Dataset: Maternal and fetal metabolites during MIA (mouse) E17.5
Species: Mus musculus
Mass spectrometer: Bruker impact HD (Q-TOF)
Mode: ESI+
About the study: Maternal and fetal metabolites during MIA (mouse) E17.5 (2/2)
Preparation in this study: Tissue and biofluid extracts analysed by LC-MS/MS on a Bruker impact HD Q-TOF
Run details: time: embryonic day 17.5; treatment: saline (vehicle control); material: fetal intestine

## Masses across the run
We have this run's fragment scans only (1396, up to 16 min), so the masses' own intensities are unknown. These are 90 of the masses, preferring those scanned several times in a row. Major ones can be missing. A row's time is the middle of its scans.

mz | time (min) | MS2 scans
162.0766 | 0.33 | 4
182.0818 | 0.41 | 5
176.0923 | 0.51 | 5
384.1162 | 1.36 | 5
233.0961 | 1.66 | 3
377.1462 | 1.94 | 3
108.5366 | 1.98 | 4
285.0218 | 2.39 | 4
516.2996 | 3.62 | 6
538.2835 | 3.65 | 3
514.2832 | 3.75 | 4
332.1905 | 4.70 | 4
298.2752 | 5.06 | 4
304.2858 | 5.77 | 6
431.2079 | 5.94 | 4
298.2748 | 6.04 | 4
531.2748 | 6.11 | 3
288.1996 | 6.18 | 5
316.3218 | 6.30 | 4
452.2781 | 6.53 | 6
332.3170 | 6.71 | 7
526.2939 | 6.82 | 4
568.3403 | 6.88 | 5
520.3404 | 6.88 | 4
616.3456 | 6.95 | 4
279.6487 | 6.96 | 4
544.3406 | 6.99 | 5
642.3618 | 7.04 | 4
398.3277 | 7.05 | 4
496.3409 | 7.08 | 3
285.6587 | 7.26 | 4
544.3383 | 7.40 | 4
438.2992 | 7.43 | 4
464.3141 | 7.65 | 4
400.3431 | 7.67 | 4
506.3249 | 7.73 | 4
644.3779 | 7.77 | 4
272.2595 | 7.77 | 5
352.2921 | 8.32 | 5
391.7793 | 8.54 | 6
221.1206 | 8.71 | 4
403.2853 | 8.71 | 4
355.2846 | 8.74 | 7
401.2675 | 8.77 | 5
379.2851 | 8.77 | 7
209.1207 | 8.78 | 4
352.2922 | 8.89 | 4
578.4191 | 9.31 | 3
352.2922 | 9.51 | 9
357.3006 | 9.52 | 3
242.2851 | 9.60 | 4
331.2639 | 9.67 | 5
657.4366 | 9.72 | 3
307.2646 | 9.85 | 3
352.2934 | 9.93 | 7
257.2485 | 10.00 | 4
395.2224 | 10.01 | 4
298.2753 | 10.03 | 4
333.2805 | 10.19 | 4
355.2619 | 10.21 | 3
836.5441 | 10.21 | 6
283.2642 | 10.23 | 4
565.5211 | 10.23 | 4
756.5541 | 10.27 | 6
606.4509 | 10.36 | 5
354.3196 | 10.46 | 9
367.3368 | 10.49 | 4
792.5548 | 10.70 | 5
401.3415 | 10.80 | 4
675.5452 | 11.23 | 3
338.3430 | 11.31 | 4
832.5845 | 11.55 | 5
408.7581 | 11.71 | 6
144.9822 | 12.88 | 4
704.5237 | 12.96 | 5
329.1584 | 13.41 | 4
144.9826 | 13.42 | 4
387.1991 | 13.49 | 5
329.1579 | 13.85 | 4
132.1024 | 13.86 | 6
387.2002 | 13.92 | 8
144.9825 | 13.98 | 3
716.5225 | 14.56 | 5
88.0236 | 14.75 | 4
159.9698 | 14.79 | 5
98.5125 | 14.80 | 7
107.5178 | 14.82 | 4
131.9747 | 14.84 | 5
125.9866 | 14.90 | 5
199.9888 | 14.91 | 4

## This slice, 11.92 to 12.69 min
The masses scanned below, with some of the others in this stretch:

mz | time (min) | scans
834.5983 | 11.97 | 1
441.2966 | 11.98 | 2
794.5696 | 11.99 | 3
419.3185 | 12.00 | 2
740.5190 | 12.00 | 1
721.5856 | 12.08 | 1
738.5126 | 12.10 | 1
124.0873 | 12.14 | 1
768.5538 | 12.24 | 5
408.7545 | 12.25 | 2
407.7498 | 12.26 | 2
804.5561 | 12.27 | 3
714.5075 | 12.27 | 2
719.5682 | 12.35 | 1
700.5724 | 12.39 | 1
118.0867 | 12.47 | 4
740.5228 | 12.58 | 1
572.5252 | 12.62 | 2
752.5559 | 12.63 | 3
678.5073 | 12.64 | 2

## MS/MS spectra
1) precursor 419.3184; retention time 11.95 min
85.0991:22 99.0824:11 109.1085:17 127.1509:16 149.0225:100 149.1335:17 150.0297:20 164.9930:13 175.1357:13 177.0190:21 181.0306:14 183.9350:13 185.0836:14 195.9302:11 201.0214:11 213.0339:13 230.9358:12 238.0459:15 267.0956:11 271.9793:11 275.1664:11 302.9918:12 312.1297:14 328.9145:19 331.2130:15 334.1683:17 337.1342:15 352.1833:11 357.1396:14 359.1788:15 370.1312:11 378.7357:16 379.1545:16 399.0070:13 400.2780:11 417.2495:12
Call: Composition C26H43O4+; not identified further. A better scan would help confirm this. Much of the strong signal is not assigned to this ion.

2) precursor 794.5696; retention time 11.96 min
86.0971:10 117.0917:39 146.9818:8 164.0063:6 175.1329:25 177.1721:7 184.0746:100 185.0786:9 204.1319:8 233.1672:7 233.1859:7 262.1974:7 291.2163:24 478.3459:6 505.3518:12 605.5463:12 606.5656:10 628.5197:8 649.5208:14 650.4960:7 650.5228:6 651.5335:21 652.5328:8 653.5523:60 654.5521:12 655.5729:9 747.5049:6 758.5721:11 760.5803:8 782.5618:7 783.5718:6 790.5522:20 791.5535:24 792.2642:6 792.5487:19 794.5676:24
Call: Tentative composition C45H81NO8P+. Estimated probability 0.80.
Assigned peaks:
  794.5676 = C45H81NO8P+ precursor
  653.5523 = C43H73O4+ loss of C2H8NO4P
  652.5328 = C42H70NO4+
  478.3459 = C28H49NO3P+
  291.2163 = C15H31O5+
  184.0746 = C5H15NO4P+
  175.1329 = C9H19O3+
  117.0917 = C6H13O2+
  86.0971 = C5H12N+

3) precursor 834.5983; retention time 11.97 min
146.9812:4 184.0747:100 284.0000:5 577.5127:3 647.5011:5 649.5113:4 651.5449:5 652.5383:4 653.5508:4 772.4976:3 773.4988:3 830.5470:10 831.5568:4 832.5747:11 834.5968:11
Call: Tentative composition C48H85NO8P+.

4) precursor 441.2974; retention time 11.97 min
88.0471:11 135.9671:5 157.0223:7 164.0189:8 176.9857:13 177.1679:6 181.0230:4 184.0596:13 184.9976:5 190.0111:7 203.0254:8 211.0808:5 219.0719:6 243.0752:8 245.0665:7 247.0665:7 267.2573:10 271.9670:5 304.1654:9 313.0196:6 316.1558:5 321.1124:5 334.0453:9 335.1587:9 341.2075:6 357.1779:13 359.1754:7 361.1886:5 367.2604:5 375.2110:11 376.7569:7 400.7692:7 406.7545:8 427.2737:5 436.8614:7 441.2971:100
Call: Tentative composition C26H42NaO4+. A better scan would help confirm this.

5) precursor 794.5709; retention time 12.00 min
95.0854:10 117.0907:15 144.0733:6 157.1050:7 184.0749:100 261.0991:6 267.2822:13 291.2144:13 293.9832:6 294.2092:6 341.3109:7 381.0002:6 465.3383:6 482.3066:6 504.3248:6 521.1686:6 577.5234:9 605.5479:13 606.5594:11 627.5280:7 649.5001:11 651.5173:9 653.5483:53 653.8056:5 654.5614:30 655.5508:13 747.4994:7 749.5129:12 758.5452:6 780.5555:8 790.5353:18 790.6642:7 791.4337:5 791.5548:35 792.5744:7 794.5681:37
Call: Composition C45H81NO8P+; not identified further.

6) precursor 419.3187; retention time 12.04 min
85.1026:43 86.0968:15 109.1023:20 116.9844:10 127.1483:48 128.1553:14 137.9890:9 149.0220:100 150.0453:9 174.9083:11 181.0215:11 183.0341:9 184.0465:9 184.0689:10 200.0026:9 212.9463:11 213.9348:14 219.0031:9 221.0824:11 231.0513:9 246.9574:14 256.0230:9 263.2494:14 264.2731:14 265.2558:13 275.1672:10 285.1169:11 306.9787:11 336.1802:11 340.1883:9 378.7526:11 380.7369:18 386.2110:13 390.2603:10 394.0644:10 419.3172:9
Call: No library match. No formula scored well. Fragments with one fitting formula: 127.1483 C9H19+, 86.0968 C5H12N+.

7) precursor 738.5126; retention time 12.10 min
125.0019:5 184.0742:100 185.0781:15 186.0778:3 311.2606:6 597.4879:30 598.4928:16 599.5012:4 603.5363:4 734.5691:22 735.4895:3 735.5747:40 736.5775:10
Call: Composition C41H73NO8P+; not identified further. Estimated probability 0.99.
Assigned peaks:
  603.5363 = C39H71O4+ loss of C2H2NO4P
  597.4879 = C39H65O4+ loss of C2H8NO4P
  184.0742 = C5H15NO4P+

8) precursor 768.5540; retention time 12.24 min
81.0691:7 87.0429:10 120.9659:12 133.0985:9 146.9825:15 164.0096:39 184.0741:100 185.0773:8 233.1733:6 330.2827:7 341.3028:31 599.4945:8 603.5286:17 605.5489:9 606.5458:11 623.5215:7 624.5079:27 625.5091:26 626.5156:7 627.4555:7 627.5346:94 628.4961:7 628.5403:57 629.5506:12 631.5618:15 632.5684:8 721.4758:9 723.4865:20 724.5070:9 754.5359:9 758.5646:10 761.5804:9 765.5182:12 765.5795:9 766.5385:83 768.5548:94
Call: Tentative composition C43H79NO8P+. Estimated probability 0.83.
Assigned peaks:
  768.5548 = C43H79NO8P+ precursor
  754.5359 = C42H77NO8P+ loss of CH2
  629.5506 = C41H73O4+ loss of C2H6NO4P
  628.5403 = C41H72O4+•
  628.4961 = C39H66NO5+
  627.5346 = C41H71O4+ loss of C2H8NO4P
  606.5458 = C38H72NO4+ loss of C5H7O4P
  605.5489 = C39H73O4+ loss of C4H6NO4P
  184.0741 = C5H15NO4P+
  81.0691 = C6H9+

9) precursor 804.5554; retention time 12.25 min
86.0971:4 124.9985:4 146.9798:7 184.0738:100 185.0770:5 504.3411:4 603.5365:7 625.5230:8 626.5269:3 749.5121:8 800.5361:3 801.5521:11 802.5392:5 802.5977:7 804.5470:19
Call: Lipid PC 38:7 (C46H78NO8P, [M+H]+); chains and positions are not fixed. Estimated probability 0.91.
Assigned peaks:
  804.5470 = C46H79NO8P+ precursor
  749.5121 = C43H74O8P+ loss of C3H5N
  603.5365 = C39H71O4+
  184.0738 = C5H15NO4P+
  86.0971 = C5H12N+

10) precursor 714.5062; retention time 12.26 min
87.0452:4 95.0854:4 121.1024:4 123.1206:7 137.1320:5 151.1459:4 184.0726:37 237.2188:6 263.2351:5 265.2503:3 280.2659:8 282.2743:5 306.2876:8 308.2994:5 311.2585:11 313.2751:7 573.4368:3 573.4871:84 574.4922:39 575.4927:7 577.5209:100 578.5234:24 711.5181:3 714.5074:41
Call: Composition C39H73NO8P+; not identified further. Estimated probability 1.00.
Assigned peaks:
  714.5074 = C39H73NO8P+ precursor
  577.5209 = C37H69O4+ loss of C2H4NO4P
  573.4871 = C37H65O4+ loss of C2H8NO4P
  313.2751 = C19H37O3+
  311.2585 = C19H35O3+
  184.0726 = C5H15NO4P+
  137.1320 = C10H17+
  121.1024 = C9H13+

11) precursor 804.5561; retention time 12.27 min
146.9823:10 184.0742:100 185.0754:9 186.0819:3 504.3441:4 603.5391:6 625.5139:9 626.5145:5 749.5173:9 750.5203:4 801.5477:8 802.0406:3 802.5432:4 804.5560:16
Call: Probably PC 38:7, C46H78NO8P, as [M+H]+. A better scan would help confirm this. Estimated probability 0.88.
Assigned peaks:
  804.5560 = C46H79NO8P+ precursor
  184.0742 = C5H15NO4P+

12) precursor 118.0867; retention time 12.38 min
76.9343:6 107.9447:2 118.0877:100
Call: Tentative composition C5H12NO2+. A better scan would help confirm this.

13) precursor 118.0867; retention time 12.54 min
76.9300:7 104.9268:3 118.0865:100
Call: Tentative composition C5H12NO2+. A better scan would help confirm this.

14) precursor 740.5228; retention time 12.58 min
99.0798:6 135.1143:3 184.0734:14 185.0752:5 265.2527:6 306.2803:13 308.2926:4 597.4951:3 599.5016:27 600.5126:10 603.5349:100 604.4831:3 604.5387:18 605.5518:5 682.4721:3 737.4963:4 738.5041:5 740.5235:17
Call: Tentative composition C41H75NO8P+. Estimated probability 0.84.
Assigned peaks:
  740.5235 = C41H75NO8P+ precursor
  605.5518 = C39H73O4+ loss of C2H2NO4P
  603.5349 = C39H71O4+ loss of C2H4NO4P
  600.5126 = C35H71NO4P+ loss of C6H4O4
  599.5016 = C39H67O4+ loss of C2H8NO4P
  306.2803 = C20H36NO+
  265.2527 = C18H33O+
  184.0734 = C5H15NO4P+
  99.0798 = C6H11O+

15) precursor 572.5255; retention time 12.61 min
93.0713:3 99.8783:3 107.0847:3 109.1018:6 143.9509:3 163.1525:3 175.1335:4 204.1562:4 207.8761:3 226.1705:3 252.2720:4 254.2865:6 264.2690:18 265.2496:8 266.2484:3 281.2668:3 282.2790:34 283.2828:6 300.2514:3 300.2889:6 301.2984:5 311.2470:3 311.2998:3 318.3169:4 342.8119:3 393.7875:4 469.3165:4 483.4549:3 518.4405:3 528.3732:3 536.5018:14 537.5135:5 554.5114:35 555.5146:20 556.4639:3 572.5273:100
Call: Tentative composition C34H70NO5+.

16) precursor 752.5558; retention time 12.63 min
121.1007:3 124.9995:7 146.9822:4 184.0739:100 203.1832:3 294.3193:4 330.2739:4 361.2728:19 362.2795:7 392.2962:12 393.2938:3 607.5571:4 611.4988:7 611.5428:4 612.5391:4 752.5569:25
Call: Composition C43H79NO7P+; not identified further. Estimated probability 0.95.
Assigned peaks:
  752.5569 = C43H79NO7P+ precursor
  612.5391 = C40H70NO3+ loss of C3H9O4P
  611.5428 = C41H71O3+ loss of C2H8NO4P
  392.2962 = C27H38NO+
  361.2728 = C23H37O3+
  184.0739 = C5H15NO4P+
  124.9995 = C2H6O4P+

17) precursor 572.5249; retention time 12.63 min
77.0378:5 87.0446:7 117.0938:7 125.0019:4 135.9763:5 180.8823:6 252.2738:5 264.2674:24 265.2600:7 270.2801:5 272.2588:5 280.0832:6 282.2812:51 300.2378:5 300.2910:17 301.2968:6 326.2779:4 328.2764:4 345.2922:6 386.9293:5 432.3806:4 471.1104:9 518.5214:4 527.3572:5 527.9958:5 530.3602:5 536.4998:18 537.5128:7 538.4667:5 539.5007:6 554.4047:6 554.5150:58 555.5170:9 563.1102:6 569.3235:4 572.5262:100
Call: Probably Cer 34:0;O4, C34H69NO5, as [M+H]+. Estimated probability 0.74.
Assigned peaks:
  572.5262 = C34H70NO5+ precursor
  554.5150 = C34H68NO4+ loss of H2O
  300.2910 = C18H38NO2+
  282.2812 = C18H36NO+
  272.2588 = C16H34NO2+
  270.2801 = C17H36NO+
  87.0446 = C4H7O2+
  77.0378 = C6H5+

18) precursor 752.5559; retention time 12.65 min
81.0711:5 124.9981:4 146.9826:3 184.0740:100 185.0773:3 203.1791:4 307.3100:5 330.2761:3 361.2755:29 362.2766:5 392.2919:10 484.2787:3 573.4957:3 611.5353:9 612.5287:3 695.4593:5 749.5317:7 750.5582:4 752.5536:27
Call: Composition C43H79NO7P+; not identified further. Estimated probability 0.90. Class: Glycerophospholipids. A better scan would help confirm this.
Assigned peaks:
  752.5536 = C43H79NO7P+ precursor
  392.2919 = C20H43NO4P+
  361.2755 = C23H37O3+
  184.0740 = C5H15NO4P+

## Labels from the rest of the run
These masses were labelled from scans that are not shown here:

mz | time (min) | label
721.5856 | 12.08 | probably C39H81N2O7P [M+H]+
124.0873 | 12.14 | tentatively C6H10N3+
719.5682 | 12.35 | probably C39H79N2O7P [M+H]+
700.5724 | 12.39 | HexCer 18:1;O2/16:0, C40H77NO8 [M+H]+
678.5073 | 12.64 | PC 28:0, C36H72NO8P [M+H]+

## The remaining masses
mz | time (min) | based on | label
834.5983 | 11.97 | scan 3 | tentatively C48H85NO8P+
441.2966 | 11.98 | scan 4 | tentatively C26H42NaO4+
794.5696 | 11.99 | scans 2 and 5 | tentatively C45H81NO8P+
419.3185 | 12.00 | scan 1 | probably C26H43O4+ (the spectrum may be mixed)
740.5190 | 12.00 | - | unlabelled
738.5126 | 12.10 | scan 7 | C41H73NO8P+
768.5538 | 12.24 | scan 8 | tentatively C43H79NO8P+
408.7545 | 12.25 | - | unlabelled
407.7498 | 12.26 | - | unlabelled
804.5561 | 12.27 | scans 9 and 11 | PC 38:7, C46H78NO8P [M+H]+
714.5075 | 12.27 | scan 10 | C39H73NO8P+
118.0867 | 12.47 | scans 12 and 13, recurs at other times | tentatively C5H12NO2+ (perhaps background, or a peak's tail)
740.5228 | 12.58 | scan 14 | tentatively C41H75NO8P+
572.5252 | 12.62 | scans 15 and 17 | likely Cer 34:0;O4, C34H69NO5 [M+H]+
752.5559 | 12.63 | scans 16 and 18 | C43H79NO7P+